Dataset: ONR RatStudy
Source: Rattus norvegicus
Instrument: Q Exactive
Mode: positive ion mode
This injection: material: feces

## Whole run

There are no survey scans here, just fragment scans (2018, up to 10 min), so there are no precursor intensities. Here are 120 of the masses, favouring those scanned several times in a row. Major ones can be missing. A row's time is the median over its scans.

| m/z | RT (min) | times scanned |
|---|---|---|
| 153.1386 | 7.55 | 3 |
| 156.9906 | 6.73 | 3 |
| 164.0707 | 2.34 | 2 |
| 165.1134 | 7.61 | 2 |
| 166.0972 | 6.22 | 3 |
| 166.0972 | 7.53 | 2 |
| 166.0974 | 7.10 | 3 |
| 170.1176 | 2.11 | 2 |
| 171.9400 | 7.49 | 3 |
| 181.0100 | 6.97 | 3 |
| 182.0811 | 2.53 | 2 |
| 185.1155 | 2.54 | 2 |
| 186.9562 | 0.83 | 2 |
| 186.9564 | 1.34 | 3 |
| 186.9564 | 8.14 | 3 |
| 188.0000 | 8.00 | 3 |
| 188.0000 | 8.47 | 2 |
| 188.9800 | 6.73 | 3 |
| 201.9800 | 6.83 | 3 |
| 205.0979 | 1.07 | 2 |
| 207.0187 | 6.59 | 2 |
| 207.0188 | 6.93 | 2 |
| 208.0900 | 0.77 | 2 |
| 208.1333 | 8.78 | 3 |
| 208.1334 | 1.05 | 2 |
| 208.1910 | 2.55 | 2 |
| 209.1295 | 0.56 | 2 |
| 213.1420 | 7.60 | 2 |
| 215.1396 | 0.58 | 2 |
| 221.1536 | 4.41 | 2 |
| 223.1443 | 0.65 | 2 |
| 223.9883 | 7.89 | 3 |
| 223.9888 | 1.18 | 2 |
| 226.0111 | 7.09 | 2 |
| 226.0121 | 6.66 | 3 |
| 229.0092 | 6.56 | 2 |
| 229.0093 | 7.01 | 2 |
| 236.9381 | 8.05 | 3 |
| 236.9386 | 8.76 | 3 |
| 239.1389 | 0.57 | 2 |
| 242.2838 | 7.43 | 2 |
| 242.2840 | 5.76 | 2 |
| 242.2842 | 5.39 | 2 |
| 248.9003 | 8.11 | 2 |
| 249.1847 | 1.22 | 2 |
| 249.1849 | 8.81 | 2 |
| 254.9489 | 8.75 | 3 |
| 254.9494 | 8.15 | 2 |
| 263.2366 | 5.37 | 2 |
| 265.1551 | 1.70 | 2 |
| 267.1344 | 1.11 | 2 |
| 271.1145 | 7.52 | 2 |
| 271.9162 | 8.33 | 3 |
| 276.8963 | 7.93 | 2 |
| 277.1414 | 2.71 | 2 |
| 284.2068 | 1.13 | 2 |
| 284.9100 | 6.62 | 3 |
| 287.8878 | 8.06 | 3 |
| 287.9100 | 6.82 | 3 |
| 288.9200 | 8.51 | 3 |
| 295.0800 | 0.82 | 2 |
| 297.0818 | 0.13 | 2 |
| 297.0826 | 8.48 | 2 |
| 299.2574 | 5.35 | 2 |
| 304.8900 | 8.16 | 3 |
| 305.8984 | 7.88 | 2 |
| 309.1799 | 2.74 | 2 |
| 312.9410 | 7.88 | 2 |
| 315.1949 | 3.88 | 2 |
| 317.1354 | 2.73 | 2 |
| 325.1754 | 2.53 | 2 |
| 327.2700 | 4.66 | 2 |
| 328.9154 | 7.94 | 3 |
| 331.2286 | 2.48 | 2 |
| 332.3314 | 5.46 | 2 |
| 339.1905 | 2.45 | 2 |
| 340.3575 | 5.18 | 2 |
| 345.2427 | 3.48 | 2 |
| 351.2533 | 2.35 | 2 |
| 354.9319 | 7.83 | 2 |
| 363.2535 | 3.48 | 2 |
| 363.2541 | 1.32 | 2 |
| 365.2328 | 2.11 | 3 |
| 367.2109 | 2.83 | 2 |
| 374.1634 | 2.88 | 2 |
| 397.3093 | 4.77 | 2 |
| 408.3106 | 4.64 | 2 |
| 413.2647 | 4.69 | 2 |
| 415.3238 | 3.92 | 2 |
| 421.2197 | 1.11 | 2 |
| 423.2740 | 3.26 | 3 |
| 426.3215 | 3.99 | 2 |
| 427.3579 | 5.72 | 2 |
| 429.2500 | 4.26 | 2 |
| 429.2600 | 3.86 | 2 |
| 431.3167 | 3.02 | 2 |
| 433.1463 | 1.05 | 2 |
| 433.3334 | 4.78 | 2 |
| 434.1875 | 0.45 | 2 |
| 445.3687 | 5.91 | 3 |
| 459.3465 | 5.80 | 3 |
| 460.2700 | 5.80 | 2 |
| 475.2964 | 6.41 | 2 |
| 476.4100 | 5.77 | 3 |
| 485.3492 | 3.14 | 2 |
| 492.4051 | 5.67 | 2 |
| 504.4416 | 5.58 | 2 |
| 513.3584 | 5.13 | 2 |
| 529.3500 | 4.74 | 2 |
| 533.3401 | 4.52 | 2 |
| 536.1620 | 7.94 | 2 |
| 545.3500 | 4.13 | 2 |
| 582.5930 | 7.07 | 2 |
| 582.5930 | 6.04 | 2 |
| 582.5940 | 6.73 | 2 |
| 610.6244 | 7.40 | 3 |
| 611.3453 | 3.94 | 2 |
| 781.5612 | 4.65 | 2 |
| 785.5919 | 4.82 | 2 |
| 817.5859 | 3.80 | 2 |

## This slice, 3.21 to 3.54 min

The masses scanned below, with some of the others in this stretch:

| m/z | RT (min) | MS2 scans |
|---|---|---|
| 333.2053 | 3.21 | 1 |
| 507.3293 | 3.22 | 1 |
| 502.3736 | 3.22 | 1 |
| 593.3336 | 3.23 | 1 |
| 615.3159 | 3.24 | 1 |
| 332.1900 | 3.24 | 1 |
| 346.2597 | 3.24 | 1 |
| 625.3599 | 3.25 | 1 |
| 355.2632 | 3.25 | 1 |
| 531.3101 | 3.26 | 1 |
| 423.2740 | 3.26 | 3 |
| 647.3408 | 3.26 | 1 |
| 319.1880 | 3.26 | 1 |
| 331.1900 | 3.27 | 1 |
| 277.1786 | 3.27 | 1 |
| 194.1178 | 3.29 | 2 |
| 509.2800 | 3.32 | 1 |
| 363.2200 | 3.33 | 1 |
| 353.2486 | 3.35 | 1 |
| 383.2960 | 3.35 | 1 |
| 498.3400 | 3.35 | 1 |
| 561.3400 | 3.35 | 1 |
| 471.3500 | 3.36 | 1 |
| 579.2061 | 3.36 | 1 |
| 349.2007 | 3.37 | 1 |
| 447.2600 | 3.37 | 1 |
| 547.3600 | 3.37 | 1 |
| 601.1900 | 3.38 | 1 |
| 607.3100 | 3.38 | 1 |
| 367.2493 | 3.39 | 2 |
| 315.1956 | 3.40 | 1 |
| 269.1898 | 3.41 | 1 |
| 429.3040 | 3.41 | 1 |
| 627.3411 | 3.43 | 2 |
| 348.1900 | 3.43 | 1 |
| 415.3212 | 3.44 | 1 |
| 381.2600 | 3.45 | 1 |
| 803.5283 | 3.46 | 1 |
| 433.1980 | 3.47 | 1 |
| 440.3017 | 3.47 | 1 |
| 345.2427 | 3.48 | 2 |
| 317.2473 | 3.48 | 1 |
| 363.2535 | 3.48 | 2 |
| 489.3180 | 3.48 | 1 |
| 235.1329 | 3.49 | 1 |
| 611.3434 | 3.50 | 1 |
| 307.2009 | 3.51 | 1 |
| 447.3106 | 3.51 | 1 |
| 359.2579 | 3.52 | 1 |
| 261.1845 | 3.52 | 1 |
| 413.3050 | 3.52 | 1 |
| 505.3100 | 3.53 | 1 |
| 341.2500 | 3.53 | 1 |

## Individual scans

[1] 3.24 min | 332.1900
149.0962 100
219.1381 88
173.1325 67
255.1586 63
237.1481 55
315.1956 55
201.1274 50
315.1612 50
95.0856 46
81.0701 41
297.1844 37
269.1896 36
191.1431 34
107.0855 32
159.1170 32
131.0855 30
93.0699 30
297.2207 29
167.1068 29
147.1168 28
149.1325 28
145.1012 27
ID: Composition C16H30NO4S+; not identified further.
Assigned peaks:
m/z 315.1612 C16H27O4S+ (loss of NH3)
m/z 255.1586 C14H23O4+ (loss of C2H7NS)
m/z 237.1481 C14H21O3+
m/z 219.1381 C14H19O2+
m/z 201.1274 C14H17O+
m/z 191.1431 C13H19O+
m/z 173.1325 C13H17+
m/z 167.1068 C10H15O2+ (loss of C6H15NO2S)
m/z 159.1170 C12H15+
m/z 149.1325 C11H17+ (loss of C5H13NO4S)
m/z 149.0962 C10H13O+
m/z 147.1168 C11H15+
m/z 145.1012 C11H13+
m/z 131.0855 C10H11+
m/z 107.0855 C8H11+
m/z 95.0856 C7H11+
m/z 93.0699 C7H9+
m/z 81.0701 C6H9+

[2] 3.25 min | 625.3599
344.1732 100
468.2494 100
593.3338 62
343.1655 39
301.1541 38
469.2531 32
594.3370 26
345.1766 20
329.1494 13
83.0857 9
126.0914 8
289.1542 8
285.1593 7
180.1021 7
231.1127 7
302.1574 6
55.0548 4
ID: C34H49N4O7+; most likely C34H48N4O7 as [M+H]+. No structure assigned.
Assigned peaks:
m/z 593.3338 C33H45N4O6+ (loss of CH4O)
m/z 468.2494 C26H34N3O5+ (loss of C8H15NO2)
m/z 344.1732 C19H24N2O4+•
m/z 343.1655 C19H23N2O4+
m/z 329.1494 C18H21N2O4+
m/z 301.1541 C17H21N2O3+
m/z 289.1542 C16H21N2O3+
m/z 285.1593 C17H21N2O2+
m/z 231.1127 C13H15N2O2+
m/z 180.1021 C10H14NO2+
m/z 126.0914 C7H12NO+
m/z 83.0857 C6H11+
m/z 55.0548 C4H7+

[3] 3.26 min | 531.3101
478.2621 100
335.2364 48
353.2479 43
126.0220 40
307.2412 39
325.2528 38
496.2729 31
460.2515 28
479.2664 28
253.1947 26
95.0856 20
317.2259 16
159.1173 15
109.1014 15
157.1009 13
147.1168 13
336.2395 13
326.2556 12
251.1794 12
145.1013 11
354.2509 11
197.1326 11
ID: Tentatively CC(C=CC(=O)NCCS(=O)(=O)O)C1CCC2C3C(O)C(O)C4CC(O)CCC4(C)C3CCC12C (C26H43NO7S, [M+NH4]+).
Assigned peaks:
m/z 496.2729 C26H42NO6S+ (loss of H2O + NH3)
m/z 478.2621 C26H40NO5S+ (loss of 2 H2O + NH3)
m/z 460.2515 C26H38NO4S+
m/z 325.2528 C23H33O+
m/z 253.1947 C19H25+
m/z 197.1326 C15H17+
m/z 159.1173 C12H15+
m/z 157.1009 C12H13+
m/z 147.1168 C11H15+
m/z 145.1013 C11H13+
m/z 126.0220 C2H8NO3S+
m/z 109.1014 C8H13+
m/z 95.0856 C7H11+
Structure candidates for C26H43NO7S [M+NH4]+, most likely first:
CC(C=CC(=O)NCCS(=O)(=O)O)C1CCC2C3C(O)C(O)C4CC(O)CCC4(C)C3CCC12C, p=0.60
not listed, p=0.40

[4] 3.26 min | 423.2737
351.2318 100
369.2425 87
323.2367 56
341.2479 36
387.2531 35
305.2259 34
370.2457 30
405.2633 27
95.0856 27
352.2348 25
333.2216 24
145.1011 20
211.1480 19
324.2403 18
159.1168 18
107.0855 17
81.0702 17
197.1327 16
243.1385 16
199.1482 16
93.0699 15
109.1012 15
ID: C24H39O6+; most likely C24H38O6 as [M+H]+. No structure assigned.
Assigned peaks:
m/z 405.2633 C24H37O5+ (loss of H2O)
m/z 387.2531 C24H35O4+ (loss of 2 H2O)
m/z 369.2425 C24H33O3+ (loss of 3 H2O)
m/z 351.2318 C24H31O2+
m/z 341.2479 C23H33O2+
m/z 333.2216 C24H29O+
m/z 323.2367 C23H31O+
m/z 305.2259 C23H29+
m/z 211.1480 C16H19+
m/z 199.1482 C15H19+
m/z 197.1327 C15H17+
m/z 159.1168 C12H15+
m/z 145.1011 C11H13+
m/z 109.1012 C8H13+
m/z 107.0855 C8H11+
m/z 95.0856 C7H11+
m/z 93.0699 C7H9+
m/z 81.0702 C6H9+
Structure candidates for C24H38O6 [M+H]+, most likely first:
CC(CCC(=O)O)C1CCC2C3C(=O)C(O)C4CC(O)CCC4(C)C3CC(O)C12C, p=0.09
CC(CCC(=O)O)C1CCC2C3C(O)CC4CC(O)CCC4(C)C3C(=O)C(O)C12C, p=0.08
not listed, p=0.83

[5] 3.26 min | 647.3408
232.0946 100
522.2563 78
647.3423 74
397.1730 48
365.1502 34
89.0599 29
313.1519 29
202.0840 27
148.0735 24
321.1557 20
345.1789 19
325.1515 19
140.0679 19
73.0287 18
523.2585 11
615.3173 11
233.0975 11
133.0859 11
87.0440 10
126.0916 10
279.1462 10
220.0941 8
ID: Appears at about the same time as scan 2, and the two masses fit one molecule, C34H48N4O7, as [M+H]+ there and [M+Na]+ here. That would make the ion C34H48N4NaO7+.
Assigned peaks:
m/z 647.3423 C34H48N4NaO7+ precursor
m/z 615.3173 C33H44N4NaO6+ (loss of CH4O)
m/z 232.0946 C11H15NNaO3+
m/z 202.0840 C10H13NNaO2+
m/z 148.0735 C7H11NNaO+
m/z 140.0679 C5H11NNaO2+
m/z 126.0916 C7H12NO+
m/z 87.0440 C4H7O2+
m/z 73.0287 C3H5O2+

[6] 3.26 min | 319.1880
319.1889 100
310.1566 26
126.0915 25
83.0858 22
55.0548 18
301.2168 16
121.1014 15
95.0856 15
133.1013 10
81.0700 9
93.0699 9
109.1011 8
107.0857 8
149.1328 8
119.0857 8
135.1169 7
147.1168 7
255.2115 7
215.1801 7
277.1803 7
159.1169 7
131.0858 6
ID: Ion formula probably C17H28NaO4+.
Assigned peaks:
m/z 319.1889 C17H28NaO4+ precursor
m/z 277.1803 C17H25O3+
m/z 215.1801 C16H23+
m/z 159.1169 C12H15+
m/z 149.1328 C11H17+ (loss of C6H11NaO4)
m/z 147.1168 C11H15+ (loss of C6H13NaO4)
m/z 135.1169 C10H15+ (loss of C7H13NaO4)
m/z 133.1013 C10H13+ (loss of C7H15NaO4)
m/z 131.0858 C10H11+
m/z 121.1014 C9H13+ (loss of C8H15NaO4)
m/z 119.0857 C9H11+
m/z 109.1011 C8H13+
m/z 107.0857 C8H11+
m/z 95.0856 C7H11+
m/z 93.0699 C7H9+
m/z 83.0858 C6H11+
m/z 81.0700 C6H9+
m/z 55.0548 C4H7+

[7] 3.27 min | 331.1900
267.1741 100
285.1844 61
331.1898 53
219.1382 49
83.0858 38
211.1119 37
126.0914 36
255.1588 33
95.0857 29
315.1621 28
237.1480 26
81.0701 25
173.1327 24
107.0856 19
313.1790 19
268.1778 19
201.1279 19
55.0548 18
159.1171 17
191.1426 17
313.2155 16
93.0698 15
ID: Composition C20H27O4+; not identified further.
Assigned peaks:
m/z 331.1898 C20H27O4+ precursor
m/z 313.1790 C20H25O3+ (loss of H2O)
m/z 285.1844 C19H25O2+ (loss of CH2O2)
m/z 267.1741 C19H23O+ (loss of CH2O2 + H2O)
m/z 255.1588 C14H23O4+ (loss of C6H4)
m/z 237.1480 C14H21O3+ (loss of C6H6O)
m/z 219.1382 C14H19O2+ (loss of C6H8O2)
m/z 211.1119 C15H15O+ (loss of C5H12O3)
m/z 201.1279 C14H17O+ (loss of C6H10O3)
m/z 191.1426 C13H19O+ (loss of C7H8O3)
m/z 173.1327 C13H17+ (loss of C7H10O4)
m/z 159.1171 C12H15+ (loss of C8H12O4)
m/z 107.0856 C8H11+
m/z 95.0857 C7H11+
m/z 93.0698 C7H9+
m/z 83.0858 C6H11+
m/z 81.0701 C6H9+
m/z 55.0548 C4H7+

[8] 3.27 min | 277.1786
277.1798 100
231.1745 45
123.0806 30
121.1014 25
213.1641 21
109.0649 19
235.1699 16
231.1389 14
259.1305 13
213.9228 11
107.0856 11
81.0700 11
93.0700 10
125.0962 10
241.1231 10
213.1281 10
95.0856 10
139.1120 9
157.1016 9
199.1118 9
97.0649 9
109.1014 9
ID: Tentatively 13-Keto-8(14)-Podocarpen-18-oic acid, CC1(C(=O)O)CCCC2(C)C3CCC(=O)C=C3CCC12 (C17H24O3, [M+H]+).
Assigned peaks:
m/z 277.1798 C17H25O3+ precursor
m/z 235.1699 C15H23O2+ (loss of C2H2O)
m/z 231.1745 C16H23O+ (loss of CH2O2)
m/z 231.1389 C15H19O2+ (loss of C2H6O)
m/z 213.1641 C16H21+ (loss of CH2O2 + H2O)
m/z 213.1281 C15H17O+
m/z 199.1118 C14H15O+
m/z 157.1016 C12H13+ (loss of C5H12O3)
m/z 139.1120 C9H15O+ (loss of C8H10O2)
m/z 125.0962 C8H13O+ (loss of C9H12O2)
m/z 123.0806 C8H11O+ (loss of C9H14O2)
m/z 121.1014 C9H13+ (loss of C8H12O3)
m/z 109.1014 C8H13+ (loss of C9H12O3)
m/z 109.0649 C7H9O+ (loss of C10H16O2)
m/z 107.0856 C8H11+ (loss of C9H14O3)
m/z 97.0649 C6H9O+ (loss of C11H16O2)
m/z 95.0856 C7H11+ (loss of C10H14O3)
m/z 93.0700 C7H9+ (loss of C10H16O3)
m/z 81.0700 C6H9+ (loss of C11H16O3)
Structure candidates for C17H24O3 [M+H]+, most likely first:
13-Keto-8(14)-Podocarpen-18-oic acid, CC1(C(=O)O)CCCC2(C)C3CCC(=O)C=C3CCC12, p=0.57
CC1(C(=O)O)CCC2C(CCC3=CC(=O)CCC32C)C1, p=0.04
CC(C)=C1CC(C)(C(=O)O)C23CCCC12CC(=O)CC3, p=0.03
not listed, p=0.36

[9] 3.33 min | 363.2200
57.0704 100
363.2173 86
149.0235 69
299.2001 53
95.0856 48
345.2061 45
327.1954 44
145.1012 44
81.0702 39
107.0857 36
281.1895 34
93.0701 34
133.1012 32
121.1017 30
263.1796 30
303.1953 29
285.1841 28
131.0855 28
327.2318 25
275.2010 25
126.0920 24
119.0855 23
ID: Ion formula probably C18H35O5S+. The call may need more than this one scan.
Assigned peaks:
m/z 363.2173 C18H35O5S+ precursor
m/z 275.2010 C18H27O2+
m/z 145.1012 C11H13+
m/z 133.1012 C10H13+
m/z 131.0855 C10H11+
m/z 121.1017 C9H13+
m/z 119.0855 C9H11+
m/z 107.0857 C8H11+
m/z 95.0856 C7H11+
m/z 93.0701 C7H9+
m/z 81.0702 C6H9+
m/z 57.0704 C4H9+

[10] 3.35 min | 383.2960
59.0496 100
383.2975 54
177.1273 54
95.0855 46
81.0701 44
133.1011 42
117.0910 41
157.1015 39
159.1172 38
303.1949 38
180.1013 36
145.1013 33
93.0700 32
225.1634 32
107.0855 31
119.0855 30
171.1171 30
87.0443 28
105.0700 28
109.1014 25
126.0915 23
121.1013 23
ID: Composition C26H39O2+; not identified further. This scan alone may not settle the call.
Assigned peaks:
m/z 383.2975 C26H39O2+ precursor
m/z 225.1634 C17H21+ (loss of C9H18O2)
m/z 177.1273 C12H17O+
m/z 171.1171 C13H15+
m/z 159.1172 C12H15+
m/z 157.1015 C12H13+
m/z 145.1013 C11H13+
m/z 133.1011 C10H13+
m/z 121.1013 C9H13+
m/z 119.0855 C9H11+
m/z 117.0910 C6H13O2+
m/z 109.1014 C8H13+
m/z 107.0855 C8H11+
m/z 105.0700 C8H9+
m/z 95.0855 C7H11+
m/z 93.0700 C7H9+
m/z 87.0443 C4H7O2+
m/z 81.0701 C6H9+
m/z 59.0496 C3H7O+

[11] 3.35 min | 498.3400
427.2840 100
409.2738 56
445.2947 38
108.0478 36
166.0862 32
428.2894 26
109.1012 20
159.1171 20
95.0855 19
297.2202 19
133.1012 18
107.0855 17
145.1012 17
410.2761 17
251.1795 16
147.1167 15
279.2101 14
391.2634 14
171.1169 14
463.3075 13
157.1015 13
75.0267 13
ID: Ion formula probably C27H48NO7+. This scan alone may not settle the call.
Assigned peaks:
m/z 463.3075 C27H43O6+ (loss of H2O + NH3)
m/z 445.2947 C27H41O5+ (loss of 2 H2O + NH3)
m/z 427.2840 C27H39O4+
m/z 409.2738 C27H37O3+
m/z 251.1795 C19H23+
m/z 171.1169 C13H15+
m/z 166.0862 C9H12NO2+
m/z 159.1171 C12H15+
m/z 157.1015 C12H13+
m/z 147.1167 C11H15+
m/z 145.1012 C11H13+
m/z 133.1012 C10H13+
m/z 109.1012 C8H13+
m/z 107.0855 C8H11+
m/z 95.0855 C7H11+

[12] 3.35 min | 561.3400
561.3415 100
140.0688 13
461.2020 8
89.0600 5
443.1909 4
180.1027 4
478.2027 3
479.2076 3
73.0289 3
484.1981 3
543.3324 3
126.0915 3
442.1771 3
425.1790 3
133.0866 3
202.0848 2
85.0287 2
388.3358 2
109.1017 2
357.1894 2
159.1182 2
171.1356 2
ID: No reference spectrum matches. No confident formula. Losses from the precursor: H2O to 543.3324. Low-mass fragments fit 133.0866 C6H13O3+, 109.1017 C8H13+, 89.0600 C4H9O2+, 85.0287 C4H5O2+, 73.0289 C3H5O2+.

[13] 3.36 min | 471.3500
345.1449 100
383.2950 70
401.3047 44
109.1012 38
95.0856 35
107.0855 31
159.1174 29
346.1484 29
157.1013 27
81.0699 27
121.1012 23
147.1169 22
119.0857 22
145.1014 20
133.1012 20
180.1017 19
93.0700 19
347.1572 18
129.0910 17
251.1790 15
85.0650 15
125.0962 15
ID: Ion formula probably C30H47O4+. This ion alone may not settle the call.
Assigned peaks:
m/z 401.3047 C26H41O3+ (loss of C4H6O)
m/z 383.2950 C26H39O2+ (loss of C4H8O2)
m/z 251.1790 C19H23+
m/z 159.1174 C12H15+
m/z 157.1013 C12H13+
m/z 147.1169 C11H15+
m/z 145.1014 C11H13+
m/z 133.1012 C10H13+
m/z 129.0910 C7H13O2+
m/z 125.0962 C8H13O+
m/z 121.1012 C9H13+
m/z 119.0857 C9H11+
m/z 109.1012 C8H13+
m/z 107.0855 C8H11+
m/z 95.0856 C7H11+
m/z 93.0700 C7H9+
m/z 85.0650 C5H9O+
m/z 81.0699 C6H9+

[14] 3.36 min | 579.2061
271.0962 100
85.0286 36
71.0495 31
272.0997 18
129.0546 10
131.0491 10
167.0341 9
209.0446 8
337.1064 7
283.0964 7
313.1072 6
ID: C28H35O13+; most likely C28H34O13 as [M+H]+. No structure assigned.
Assigned peaks:
m/z 337.1064 C20H17O5+
m/z 313.1072 C18H17O5+
m/z 283.0964 C17H15O4+
m/z 271.0962 C16H15O4+
m/z 209.0446 C10H9O5+
m/z 167.0341 C8H7O4+
m/z 131.0491 C9H7O+
m/z 129.0546 C6H9O3+
m/z 85.0286 C4H5O2+
m/z 71.0495 C4H7O+

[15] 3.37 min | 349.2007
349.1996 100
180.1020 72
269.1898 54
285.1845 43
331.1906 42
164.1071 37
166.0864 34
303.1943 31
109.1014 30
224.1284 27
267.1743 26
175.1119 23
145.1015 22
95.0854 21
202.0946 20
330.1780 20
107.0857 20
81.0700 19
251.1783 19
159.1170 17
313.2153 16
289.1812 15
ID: C20H29O5+; most likely C20H28O5 as [M+H]+. No structure assigned.
Assigned peaks:
m/z 349.1996 C20H29O5+ precursor
m/z 331.1906 C20H27O4+ (loss of H2O)
m/z 303.1943 C19H27O3+ (loss of CH2O2)
m/z 289.1812 C18H25O3+ (loss of C2H4O2)
m/z 285.1845 C19H25O2+ (loss of CH2O2 + H2O)
m/z 269.1898 C19H25O+ (loss of CH4O4)
m/z 267.1743 C19H23O+
m/z 251.1783 C19H23+
m/z 175.1119 C12H15O+ (loss of C8H14O4)
m/z 159.1170 C12H15+ (loss of C8H14O5)
m/z 145.1015 C11H13+
m/z 109.1014 C8H13+
m/z 107.0857 C8H11+
m/z 95.0854 C7H11+
m/z 81.0700 C6H9+

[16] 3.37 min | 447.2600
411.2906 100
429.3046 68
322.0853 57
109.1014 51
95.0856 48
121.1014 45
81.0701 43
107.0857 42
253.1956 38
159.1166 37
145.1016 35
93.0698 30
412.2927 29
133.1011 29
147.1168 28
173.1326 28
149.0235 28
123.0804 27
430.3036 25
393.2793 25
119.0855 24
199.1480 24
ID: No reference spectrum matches. No confident formula. Low-mass fragments fit 173.1326 C13H17+, 159.1166 C12H15+, 147.1168 C11H15+, 145.1016 C11H13+, 133.1011 C10H13+, 121.1014 C9H13+, 119.0855 C9H11+, 109.1014 C8H13+, 107.0857 C8H11+, 95.0856 C7H11+, 93.0698 C7H9+, 81.0701 C6H9+.

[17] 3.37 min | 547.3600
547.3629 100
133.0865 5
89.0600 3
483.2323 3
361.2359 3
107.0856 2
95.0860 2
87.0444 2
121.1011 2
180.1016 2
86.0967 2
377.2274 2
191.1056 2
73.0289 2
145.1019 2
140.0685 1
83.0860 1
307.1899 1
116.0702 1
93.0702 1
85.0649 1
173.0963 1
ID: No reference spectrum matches. No confident formula. Low-mass fragments fit 145.1019 C11H13+, 133.0865 C6H13O3+, 121.1011 C9H13+, 116.0702 C5H10NO2+, 107.0856 C8H11+, 95.0860 C7H11+, 93.0702 C7H9+, 89.0600 C4H9O2+, 87.0444 C4H7O2+, 86.0967 C5H12N+, 83.0860 C6H11+, 73.0289 C3H5O2+.

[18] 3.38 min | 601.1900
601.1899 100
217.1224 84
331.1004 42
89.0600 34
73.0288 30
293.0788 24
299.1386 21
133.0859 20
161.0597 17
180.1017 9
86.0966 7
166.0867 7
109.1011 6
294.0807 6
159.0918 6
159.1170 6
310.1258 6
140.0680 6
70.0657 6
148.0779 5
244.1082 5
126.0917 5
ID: Elutes with scan 14, and together they fit one molecule, C28H34O13, as [M+H]+ there and [M+Na]+ here. That would make the ion C28H34NaO13+.
Assigned peaks:
m/z 601.1899 C28H34NaO13+ precursor
m/z 299.1386 C20H20NaO+
m/z 217.1224 C14H17O2+
m/z 161.0597 C10H9O2+
m/z 159.1170 C12H15+
m/z 133.0859 C6H13O3+
m/z 109.1011 C8H13+
m/z 89.0600 C4H9O2+
m/z 73.0288 C3H5O2+

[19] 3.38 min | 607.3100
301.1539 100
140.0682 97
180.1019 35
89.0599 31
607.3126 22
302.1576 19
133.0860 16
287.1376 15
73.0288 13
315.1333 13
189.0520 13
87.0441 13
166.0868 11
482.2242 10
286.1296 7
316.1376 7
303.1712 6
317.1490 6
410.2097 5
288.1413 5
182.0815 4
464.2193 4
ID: C33H43N4O7+; most likely C33H42N4O7 as [M+H]+. No structure assigned.
Assigned peaks:
m/z 607.3126 C33H43N4O7+ precursor
m/z 317.1490 C17H21N2O4+
m/z 315.1333 C17H19N2O4+
m/z 303.1712 C17H23N2O3+
m/z 301.1539 C17H21N2O3+
m/z 287.1376 C16H19N2O3+
m/z 286.1296 C13H20NO6+
m/z 189.0520 C6H9N2O5+
m/z 182.0815 C9H12NO3+
m/z 180.1019 C10H14NO2+
m/z 166.0868 C9H12NO2+
m/z 140.0682 C5H8N4O+•
m/z 87.0441 C4H7O2+
m/z 73.0288 C3H5O2+

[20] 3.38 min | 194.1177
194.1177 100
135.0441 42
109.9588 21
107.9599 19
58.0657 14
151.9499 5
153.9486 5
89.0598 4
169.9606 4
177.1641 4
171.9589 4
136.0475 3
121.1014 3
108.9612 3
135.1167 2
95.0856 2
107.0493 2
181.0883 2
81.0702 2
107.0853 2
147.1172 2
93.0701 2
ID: C11H16NO2+; most likely C11H15NO2 as [M+H]+. No structure assigned.
Assigned peaks:
m/z 194.1177 C11H16NO2+ precursor
m/z 135.1167 C10H15+ (loss of CHNO2)
m/z 135.0441 C8H7O2+ (loss of C3H9N)
m/z 121.1014 C9H13+ (loss of C2H3NO2)
m/z 107.0853 C8H11+ (loss of C3H5NO2)
m/z 107.0493 C7H7O+ (loss of C4H9NO)
m/z 95.0856 C7H11+ (loss of C4H5NO2)
m/z 93.0701 C7H9+ (loss of C4H7NO2)
m/z 81.0702 C6H9+ (loss of C5H7NO2)
m/z 58.0657 C3H8N+ (loss of C8H8O2)

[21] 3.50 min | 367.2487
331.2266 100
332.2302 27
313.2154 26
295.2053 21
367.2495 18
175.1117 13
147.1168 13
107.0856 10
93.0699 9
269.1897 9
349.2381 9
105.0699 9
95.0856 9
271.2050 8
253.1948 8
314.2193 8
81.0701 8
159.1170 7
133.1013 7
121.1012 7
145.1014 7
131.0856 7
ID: C21H35O5+; most likely C21H34O5 as [M+H]+. No structure assigned.
Assigned peaks:
m/z 367.2495 C21H35O5+ precursor
m/z 349.2381 C21H33O4+ (loss of H2O)
m/z 331.2266 C21H31O3+ (loss of 2 H2O)
m/z 313.2154 C21H29O2+ (loss of 3 H2O)
m/z 295.2053 C21H27O+
m/z 271.2050 C19H27O+
m/z 269.1897 C19H25O+
m/z 253.1948 C19H25+
m/z 175.1117 C12H15O+ (loss of C9H20O4)
m/z 159.1170 C12H15+
m/z 147.1168 C11H15+
m/z 145.1014 C11H13+
m/z 133.1013 C10H13+
m/z 131.0856 C10H11+
m/z 121.1012 C9H13+
m/z 107.0856 C8H11+
m/z 105.0699 C8H9+
m/z 95.0856 C7H11+
m/z 93.0699 C7H9+
m/z 81.0701 C6H9+
Structure candidates for C21H34O5 [M+H]+, most likely first:
Cortolone, CC12CCC(O)CC1CCC1C2C(=O)CC2(C)C1CCC2(O)C(O)CO, p=0.36
CC12CC(=O)C3C(CCC4C(O)C(O)CCC43C)C1CCC2C(O)CO (in silico), p=0.03
not listed, p=0.61

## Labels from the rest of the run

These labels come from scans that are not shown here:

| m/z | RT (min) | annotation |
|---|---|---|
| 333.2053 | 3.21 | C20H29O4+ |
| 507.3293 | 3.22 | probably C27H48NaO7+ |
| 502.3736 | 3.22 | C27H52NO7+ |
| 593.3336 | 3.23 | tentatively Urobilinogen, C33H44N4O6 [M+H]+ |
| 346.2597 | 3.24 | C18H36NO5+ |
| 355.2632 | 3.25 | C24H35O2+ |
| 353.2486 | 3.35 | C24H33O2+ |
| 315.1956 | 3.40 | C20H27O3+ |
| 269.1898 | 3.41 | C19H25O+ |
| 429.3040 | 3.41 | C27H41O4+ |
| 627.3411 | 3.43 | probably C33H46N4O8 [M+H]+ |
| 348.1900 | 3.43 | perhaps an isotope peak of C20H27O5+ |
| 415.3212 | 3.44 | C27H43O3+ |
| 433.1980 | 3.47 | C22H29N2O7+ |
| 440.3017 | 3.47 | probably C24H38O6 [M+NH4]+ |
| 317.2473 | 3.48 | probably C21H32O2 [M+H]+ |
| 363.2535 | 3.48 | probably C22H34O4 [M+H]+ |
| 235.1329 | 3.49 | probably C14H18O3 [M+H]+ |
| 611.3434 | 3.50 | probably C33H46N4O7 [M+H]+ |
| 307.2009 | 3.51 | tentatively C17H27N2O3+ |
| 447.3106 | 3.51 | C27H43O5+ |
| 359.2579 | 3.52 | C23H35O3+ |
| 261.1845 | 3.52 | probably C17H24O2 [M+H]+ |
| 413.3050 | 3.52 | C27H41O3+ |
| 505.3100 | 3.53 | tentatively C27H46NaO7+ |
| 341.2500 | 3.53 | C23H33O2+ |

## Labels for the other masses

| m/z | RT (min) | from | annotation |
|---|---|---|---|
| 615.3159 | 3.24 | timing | probably [M+Na]+ of the molecule that gives 593.3336 (tentatively Urobilinogen) |
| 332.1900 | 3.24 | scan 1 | C16H30NO4S+ |
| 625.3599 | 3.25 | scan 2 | probably C34H48N4O7 [M+H]+ |
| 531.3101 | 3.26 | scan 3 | tentatively CC(C=CC(=O)NCCS(=O)(=O)O)C1CCC2C3C(O)C(O)C4CC(O)CCC4(C)C3CCC12C, C26H43NO7S [M+NH4]+ |
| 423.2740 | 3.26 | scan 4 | probably C24H38O6 [M+H]+ |
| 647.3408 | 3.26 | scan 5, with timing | probably [M+Na]+ of the molecule that gives 625.3599 (C34H48N4O7) |
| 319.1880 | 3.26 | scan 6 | tentatively C17H28NaO4+ |
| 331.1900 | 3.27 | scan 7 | C20H27O4+ |
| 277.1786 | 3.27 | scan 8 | tentatively 13-Keto-8(14)-Podocarpen-18-oic acid, C17H24O3 [M+H]+ |
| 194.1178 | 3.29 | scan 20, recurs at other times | probably C11H15NO2 [M+H]+ (perhaps background, or a peak's tail) |
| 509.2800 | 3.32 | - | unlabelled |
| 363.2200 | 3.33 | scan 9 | tentatively C18H35O5S+ |
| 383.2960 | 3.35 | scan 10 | probably C26H39O2+ |
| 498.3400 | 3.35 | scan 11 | tentatively C27H48NO7+ |
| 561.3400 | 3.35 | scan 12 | unlabelled |
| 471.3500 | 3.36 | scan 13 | tentatively C30H47O4+ |
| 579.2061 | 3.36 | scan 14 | probably C28H34O13 [M+H]+ |
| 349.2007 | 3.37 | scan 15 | probably C20H28O5 [M+H]+ |
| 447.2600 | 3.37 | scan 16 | unlabelled |
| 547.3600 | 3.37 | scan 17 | unlabelled |
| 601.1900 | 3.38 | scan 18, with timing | probably [M+Na]+ of the molecule that gives 579.2061 (C28H34O13) |
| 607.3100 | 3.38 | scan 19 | probably C33H42N4O7 [M+H]+ |
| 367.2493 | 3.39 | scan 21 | probably C21H34O5 [M+H]+ |
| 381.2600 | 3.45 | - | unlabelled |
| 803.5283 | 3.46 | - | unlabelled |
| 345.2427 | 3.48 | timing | probably [M+H-H2O]+ of the molecule that gives 363.2535 (C22H34O4) |
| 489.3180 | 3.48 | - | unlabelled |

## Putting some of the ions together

- At 3.23 min, 2 masses probably come from one molecule, tentatively Urobilinogen (C33H44N4O6): 593.3336 [M+H]+ and 615.3159 [M+Na]+.
- At 3.25 min, 2 masses probably come from one molecule, C34H48N4O7: 625.3599 [M+H]+ and 647.3408 [M+Na]+.
- At 3.36 min, 2 masses probably come from one molecule, C28H34O13: 579.2061 [M+H]+ and 601.1900 [M+Na]+.
- At 3.48 min, 2 masses probably come from one molecule, C22H34O4: 363.2535 [M+H]+ and 345.2427 [M+H-H2O]+.